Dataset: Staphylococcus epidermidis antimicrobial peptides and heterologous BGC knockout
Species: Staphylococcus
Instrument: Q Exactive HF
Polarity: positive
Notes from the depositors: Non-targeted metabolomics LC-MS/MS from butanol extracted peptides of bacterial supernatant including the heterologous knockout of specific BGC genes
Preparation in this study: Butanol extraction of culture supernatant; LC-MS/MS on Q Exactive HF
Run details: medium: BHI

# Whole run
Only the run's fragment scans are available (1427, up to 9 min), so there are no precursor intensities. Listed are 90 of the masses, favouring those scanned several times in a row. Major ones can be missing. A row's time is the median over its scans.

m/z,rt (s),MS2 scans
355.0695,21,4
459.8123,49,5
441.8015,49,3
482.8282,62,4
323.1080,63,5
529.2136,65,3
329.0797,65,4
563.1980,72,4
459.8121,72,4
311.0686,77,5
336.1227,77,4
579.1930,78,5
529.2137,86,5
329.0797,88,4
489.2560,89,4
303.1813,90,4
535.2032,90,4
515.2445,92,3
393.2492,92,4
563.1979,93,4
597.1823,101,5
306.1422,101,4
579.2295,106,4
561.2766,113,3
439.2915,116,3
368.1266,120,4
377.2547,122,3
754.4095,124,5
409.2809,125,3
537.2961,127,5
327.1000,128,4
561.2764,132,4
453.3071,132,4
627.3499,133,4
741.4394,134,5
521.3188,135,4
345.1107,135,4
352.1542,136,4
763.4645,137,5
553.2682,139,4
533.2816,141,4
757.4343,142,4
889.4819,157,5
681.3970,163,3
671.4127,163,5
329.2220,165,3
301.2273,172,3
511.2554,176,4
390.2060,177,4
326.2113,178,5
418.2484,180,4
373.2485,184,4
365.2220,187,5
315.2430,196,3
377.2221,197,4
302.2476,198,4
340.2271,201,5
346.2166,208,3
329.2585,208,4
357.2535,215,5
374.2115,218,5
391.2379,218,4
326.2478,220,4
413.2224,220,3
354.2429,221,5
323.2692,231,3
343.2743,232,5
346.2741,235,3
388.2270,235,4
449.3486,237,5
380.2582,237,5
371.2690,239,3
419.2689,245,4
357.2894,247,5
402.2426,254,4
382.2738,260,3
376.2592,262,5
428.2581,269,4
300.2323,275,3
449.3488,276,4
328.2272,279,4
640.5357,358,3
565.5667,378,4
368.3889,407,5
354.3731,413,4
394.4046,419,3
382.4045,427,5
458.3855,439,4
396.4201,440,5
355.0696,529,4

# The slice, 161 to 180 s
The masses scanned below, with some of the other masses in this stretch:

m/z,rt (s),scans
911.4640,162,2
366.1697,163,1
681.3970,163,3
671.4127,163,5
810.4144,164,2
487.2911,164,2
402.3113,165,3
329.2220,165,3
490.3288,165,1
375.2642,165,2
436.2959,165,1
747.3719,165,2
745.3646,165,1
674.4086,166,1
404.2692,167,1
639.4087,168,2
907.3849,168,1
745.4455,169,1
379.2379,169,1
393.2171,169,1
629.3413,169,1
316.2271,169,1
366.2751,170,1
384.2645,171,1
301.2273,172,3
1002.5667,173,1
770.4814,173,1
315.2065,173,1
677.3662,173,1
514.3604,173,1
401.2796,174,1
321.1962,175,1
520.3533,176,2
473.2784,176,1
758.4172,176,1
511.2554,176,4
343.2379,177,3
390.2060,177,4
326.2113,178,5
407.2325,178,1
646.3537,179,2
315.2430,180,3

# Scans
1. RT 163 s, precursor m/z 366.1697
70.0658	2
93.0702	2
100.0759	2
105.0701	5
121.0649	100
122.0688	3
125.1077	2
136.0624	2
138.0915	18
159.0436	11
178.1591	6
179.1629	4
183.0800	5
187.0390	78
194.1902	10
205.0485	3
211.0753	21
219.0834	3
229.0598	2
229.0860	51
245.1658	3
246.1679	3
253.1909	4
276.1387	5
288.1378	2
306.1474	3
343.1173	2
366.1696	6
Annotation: The ion is C22H24NO4+.
Peak assignments:
366.1696: C22H24NO4+ precursor
276.1387: C19H18NO+ loss of C3H6O3
229.0860: C14H13O3+
211.0753: C14H11O2+
187.0390: C11H7O3+
183.0800: C13H11O+
159.0436: C10H7O2+
138.0915: C8H12NO+
121.0649: C8H9O+
105.0701: C8H9+

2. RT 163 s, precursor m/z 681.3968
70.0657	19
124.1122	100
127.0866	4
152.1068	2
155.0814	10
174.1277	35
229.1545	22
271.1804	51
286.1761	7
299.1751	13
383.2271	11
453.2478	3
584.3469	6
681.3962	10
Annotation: Likely formula C36H52N6O7 ([M+H]+, ion C36H53N6O7+).
Peak assignments:
681.3962: C36H53N6O7+ precursor
584.3469: C31H46N5O6+ loss of C5H7NO
299.1751: C16H21N5O+•
286.1761: C13H24N3O4+
271.1804: C17H23N2O+
229.1545: C11H21N2O3+
174.1277: C12H16N+
155.0814: C7H11N2O2+
127.0866: C6H11N2O+
124.1122: C8H14N+
70.0657: C4H8N+

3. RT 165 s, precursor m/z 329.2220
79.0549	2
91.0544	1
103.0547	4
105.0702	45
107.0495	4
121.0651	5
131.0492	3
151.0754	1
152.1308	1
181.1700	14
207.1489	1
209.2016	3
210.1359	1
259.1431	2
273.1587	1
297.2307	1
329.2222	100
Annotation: Ion formula probably C20H29N2O2+.
Peak assignments:
329.2222: C20H29N2O2+ precursor
209.2016: C13H25N2+
181.1700: C11H21N2+
131.0492: C9H7O+
121.0651: C8H9O+
107.0495: C7H7O+
105.0702: C8H9+
103.0547: C8H7+
79.0549: C6H7+

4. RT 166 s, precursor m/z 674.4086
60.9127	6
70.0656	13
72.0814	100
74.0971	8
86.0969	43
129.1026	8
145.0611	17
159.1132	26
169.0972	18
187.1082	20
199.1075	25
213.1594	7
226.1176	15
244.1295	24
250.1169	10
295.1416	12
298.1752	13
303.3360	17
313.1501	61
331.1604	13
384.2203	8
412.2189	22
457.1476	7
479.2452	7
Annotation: Fragments with one fitting formula: 169.0972 C8H13N2O2+, 159.1132 C7H15N2O2+, 145.0611 C5H9N2O3+, 129.1026 C6H13N2O+, 86.0969 C5H12N+, 74.0971 C4H12N+, 72.0814 C4H10N+, 70.0656 C4H8N+. Formula: undetermined. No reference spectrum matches.

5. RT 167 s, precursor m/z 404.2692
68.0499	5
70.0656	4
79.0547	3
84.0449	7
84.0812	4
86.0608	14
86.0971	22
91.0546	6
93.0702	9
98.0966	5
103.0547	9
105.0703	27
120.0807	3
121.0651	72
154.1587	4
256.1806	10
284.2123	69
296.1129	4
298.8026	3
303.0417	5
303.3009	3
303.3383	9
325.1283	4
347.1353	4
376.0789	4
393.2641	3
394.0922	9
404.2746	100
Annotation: Fragments with one fitting formula: 121.0651 C8H9O+, 105.0703 C8H9+, 103.0547 C8H7+, 98.0966 C6H12N+, 93.0702 C7H9+, 91.0546 C7H7+, 86.0971 C5H12N+, 86.0608 C4H8NO+, 84.0449 C4H6NO+, 70.0656 C4H8N+, 68.0499 C4H6N+. Tentative formulas, best first: C26H34N3O+, score 0.49. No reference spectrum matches.

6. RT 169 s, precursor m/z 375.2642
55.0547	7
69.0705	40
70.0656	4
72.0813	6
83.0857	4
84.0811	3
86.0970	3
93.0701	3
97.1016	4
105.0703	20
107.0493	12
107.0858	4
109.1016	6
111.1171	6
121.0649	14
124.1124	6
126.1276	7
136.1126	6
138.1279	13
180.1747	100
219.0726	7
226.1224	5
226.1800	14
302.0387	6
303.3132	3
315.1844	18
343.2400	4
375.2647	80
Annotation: The ion is C22H35N2O3+.
Peak assignments:
375.2647: C22H35N2O3+ precursor
315.1844: C19H25NO3+•
226.1800: C13H24NO2+
180.1747: C12H22N+
138.1279: C9H16N+
136.1126: C9H14N+
126.1276: C8H16N+
124.1124: C8H14N+
121.0649: C8H9O+
111.1171: C8H15+
109.1016: C8H13+
107.0858: C8H11+
107.0493: C7H7O+
105.0703: C8H9+
97.1016: C7H13+
72.0813: C4H10N+
70.0656: C4H8N+
69.0705: C5H9+
55.0547: C4H7+

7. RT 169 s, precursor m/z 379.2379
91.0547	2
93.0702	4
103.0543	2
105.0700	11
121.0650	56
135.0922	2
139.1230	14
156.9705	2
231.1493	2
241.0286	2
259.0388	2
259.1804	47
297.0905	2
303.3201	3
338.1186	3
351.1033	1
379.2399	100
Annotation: Likely formula C24H30N2O2 ([M+H]+, ion C24H31N2O2+).
Peak assignments:
379.2399: C24H31N2O2+ precursor
259.1804: C16H23N2O+
139.1230: C8H15N2+
121.0650: C8H9O+
105.0700: C8H9+
93.0702: C7H9+

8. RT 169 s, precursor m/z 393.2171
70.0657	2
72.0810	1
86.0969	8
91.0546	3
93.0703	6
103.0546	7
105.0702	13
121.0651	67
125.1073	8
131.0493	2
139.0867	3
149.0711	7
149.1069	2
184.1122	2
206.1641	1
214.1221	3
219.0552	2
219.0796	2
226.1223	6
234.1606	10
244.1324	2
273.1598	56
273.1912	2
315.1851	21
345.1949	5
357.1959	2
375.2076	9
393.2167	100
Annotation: Ion formula probably C24H29N2O3+.
Peak assignments:
393.2167: C24H29N2O3+ precursor
375.2076: C24H27N2O2+ loss of H2O
273.1598: C16H21N2O2+
226.1223: C15H16NO+
149.0711: C8H9N2O+
125.1073: C7H13N2+
121.0651: C8H9O+
105.0702: C8H9+
103.0546: C8H7+
93.0703: C7H9+
91.0546: C7H7+
86.0969: C5H12N+

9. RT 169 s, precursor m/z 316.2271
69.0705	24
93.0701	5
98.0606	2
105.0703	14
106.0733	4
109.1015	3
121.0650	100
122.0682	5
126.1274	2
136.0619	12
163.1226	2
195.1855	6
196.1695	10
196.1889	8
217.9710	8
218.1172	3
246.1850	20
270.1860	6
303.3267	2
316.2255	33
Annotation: The ion is C20H30NO2+.
Peak assignments:
316.2255: C20H30NO2+ precursor
270.1860: C18H24NO+ loss of C2H6O
246.1850: C16H24NO+ loss of C4H6O
196.1695: C12H22NO+
121.0650: C8H9O+
105.0703: C8H9+
93.0701: C7H9+
69.0705: C5H9+

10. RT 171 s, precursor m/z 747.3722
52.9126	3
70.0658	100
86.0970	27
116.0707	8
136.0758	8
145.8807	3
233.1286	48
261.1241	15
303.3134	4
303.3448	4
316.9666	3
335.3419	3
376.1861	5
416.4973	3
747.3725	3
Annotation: The ion is C39H51N6O9+.
Peak assignments:
747.3725: C39H51N6O9+ precursor
261.1241: C14H17N2O3+
233.1286: C13H17N2O2+
136.0758: C8H10NO+
116.0707: C5H10NO2+
86.0970: C5H12N+
70.0658: C4H8N+

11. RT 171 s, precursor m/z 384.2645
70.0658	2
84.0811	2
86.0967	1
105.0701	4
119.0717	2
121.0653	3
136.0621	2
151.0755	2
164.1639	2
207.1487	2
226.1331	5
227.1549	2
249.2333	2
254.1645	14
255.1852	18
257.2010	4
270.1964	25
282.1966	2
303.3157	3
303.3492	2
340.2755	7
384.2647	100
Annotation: The ion is C23H34N3O2+. Another ion of the same compound would help confirm this.
Peak assignments:
384.2647: C23H34N3O2+ precursor
340.2755: C22H34N3+ loss of CO2
282.1966: C18H24N3+
270.1964: C17H24N3+
257.2010: C17H25N2+
249.2333: C16H29N2+
227.1549: C15H19N2+
151.0755: C9H11O2+
121.0653: C8H9O+
105.0701: C8H9+
86.0967: C5H12N+
84.0811: C5H10N+
70.0658: C4H8N+

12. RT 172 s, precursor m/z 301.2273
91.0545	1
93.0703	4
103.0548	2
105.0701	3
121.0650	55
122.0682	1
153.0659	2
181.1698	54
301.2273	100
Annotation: Likely formula C19H28N2O ([M+H]+, ion C19H29N2O+).
Peak assignments:
301.2273: C19H29N2O+ precursor
181.1698: C11H21N2+
121.0650: C8H9O+
105.0701: C8H9+
103.0548: C8H7+
93.0703: C7H9+

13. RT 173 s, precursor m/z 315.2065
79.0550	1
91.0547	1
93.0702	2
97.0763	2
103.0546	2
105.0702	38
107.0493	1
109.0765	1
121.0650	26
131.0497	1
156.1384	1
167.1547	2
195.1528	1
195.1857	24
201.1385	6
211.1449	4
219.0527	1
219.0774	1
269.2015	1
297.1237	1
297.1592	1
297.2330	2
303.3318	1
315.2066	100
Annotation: Likely formula C19H26N2O2 ([M+H]+, ion C19H27N2O2+).
Peak assignments:
315.2066: C19H27N2O2+ precursor
211.1449: C11H19N2O2+
201.1385: C13H17N2+
195.1857: C12H23N2+
167.1547: C10H19N2+
121.0650: C8H9O+
105.0702: C8H9+
103.0546: C8H7+
97.0763: C5H9N2+
93.0702: C7H9+

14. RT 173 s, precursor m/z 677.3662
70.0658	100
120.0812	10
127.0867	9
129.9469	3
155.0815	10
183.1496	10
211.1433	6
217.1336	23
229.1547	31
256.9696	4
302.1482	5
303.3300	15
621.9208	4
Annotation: Likely formula C36H48N6O7 ([M+H]+, ion C36H49N6O7+).
Peak assignments:
229.1547: C11H21N2O3+
217.1336: C13H17N2O+
183.1496: C10H19N2O+
155.0815: C7H11N2O2+
127.0867: C6H11N2O+
120.0812: C8H10N+
70.0658: C4H8N+

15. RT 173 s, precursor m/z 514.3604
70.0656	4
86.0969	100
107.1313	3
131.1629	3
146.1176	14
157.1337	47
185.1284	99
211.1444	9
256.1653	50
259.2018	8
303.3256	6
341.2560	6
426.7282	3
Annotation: Ion formula probably C25H48N5O6+.
Peak assignments:
341.2560: C17H33N4O3+
259.2018: C13H27N2O3+
256.1653: C12H22N3O3+
211.1444: C11H19N2O2+
185.1284: C9H17N2O2+
157.1337: C8H17N2O+
146.1176: C7H16NO2+
86.0969: C5H12N+

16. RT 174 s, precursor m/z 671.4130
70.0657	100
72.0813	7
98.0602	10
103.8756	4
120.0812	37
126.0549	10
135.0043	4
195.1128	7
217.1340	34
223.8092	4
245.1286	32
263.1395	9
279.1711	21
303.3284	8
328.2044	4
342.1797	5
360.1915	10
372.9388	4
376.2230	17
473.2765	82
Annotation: [M+H]+ of C35H54N6O7; a weak lead is CC(C)CC(NC(=O)C(Cc1ccccc1)NC(=O)C1CCCN1C(=O)C1CCCN1C(=O)C(NC(=O)C(N)C(C)C)C(C)C)C(=O)O or something close to it.
Peak assignments:
473.2765: C25H37N4O5+
279.1711: C15H23N2O3+
263.1395: C14H19N2O3+
245.1286: C14H17N2O2+
217.1340: C13H17N2O+
195.1128: C10H15N2O2+
126.0549: C6H8NO2+
120.0812: C8H10N+
98.0602: C5H8NO+
72.0813: C4H10N+
70.0657: C4H8N+

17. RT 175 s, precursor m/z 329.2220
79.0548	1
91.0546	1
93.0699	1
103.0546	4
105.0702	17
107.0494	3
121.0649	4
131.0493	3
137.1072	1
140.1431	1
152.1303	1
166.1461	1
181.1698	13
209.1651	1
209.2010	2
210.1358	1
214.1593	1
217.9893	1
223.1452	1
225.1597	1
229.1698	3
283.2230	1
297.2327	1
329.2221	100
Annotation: Ion formula probably C20H29N2O2+.
Peak assignments:
329.2221: C20H29N2O2+ precursor
229.1698: C15H21N2+
225.1597: C12H21N2O2+
209.2010: C13H25N2+
181.1698: C11H21N2+
140.1431: C9H18N+
137.1072: C8H13N2+
131.0493: C9H7O+
121.0649: C8H9O+
107.0494: C7H7O+
105.0702: C8H9+
103.0546: C8H7+
91.0546: C7H7+
79.0548: C6H7+

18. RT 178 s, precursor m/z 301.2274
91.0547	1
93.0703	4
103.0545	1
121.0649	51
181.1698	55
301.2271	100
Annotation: Likely formula C19H28N2O ([M+H]+, ion C19H29N2O+).
Peak assignments:
301.2271: C19H29N2O+ precursor
181.1698: C11H21N2+
121.0649: C8H9O+
93.0703: C7H9+

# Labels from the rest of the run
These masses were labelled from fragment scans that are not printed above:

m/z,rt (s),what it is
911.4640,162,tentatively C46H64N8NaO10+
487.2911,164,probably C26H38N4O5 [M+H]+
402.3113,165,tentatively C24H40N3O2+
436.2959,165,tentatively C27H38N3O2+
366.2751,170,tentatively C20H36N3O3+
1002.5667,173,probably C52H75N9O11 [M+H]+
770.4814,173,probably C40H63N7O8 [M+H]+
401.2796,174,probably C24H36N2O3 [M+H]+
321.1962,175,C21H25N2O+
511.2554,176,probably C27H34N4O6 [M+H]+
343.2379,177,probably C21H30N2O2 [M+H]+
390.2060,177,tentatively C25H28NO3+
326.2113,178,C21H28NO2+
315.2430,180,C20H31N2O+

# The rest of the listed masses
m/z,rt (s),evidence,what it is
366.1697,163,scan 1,C22H24NO4+
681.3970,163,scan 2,probably C36H52N6O7 [M+H]+
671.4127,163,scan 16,"tentatively CC(C)CC(NC(=O)C(Cc1ccccc1)NC(=O)C1CCCN1C(=O)C1CCCN1C(=O)C(NC(=O)C(N)C(C)C)C(C)C)C(=O)O or an isomer, C35H54N6O7 [M+H]+"
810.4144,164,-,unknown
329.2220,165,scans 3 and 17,tentatively C20H29N2O2+
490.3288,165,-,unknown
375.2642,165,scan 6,C22H35N2O3+
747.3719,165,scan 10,C39H51N6O9+
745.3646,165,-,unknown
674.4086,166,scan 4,unknown
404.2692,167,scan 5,unknown
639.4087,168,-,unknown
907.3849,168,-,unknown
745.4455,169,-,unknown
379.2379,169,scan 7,probably C24H30N2O2 [M+H]+
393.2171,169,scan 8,tentatively C24H29N2O3+
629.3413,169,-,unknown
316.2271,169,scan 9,C20H30NO2+
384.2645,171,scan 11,probably C23H34N3O2+
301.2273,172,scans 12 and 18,probably C19H28N2O [M+H]+
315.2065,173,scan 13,probably C19H26N2O2 [M+H]+
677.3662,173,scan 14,probably C36H48N6O7 [M+H]+
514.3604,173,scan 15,tentatively C25H48N5O6+
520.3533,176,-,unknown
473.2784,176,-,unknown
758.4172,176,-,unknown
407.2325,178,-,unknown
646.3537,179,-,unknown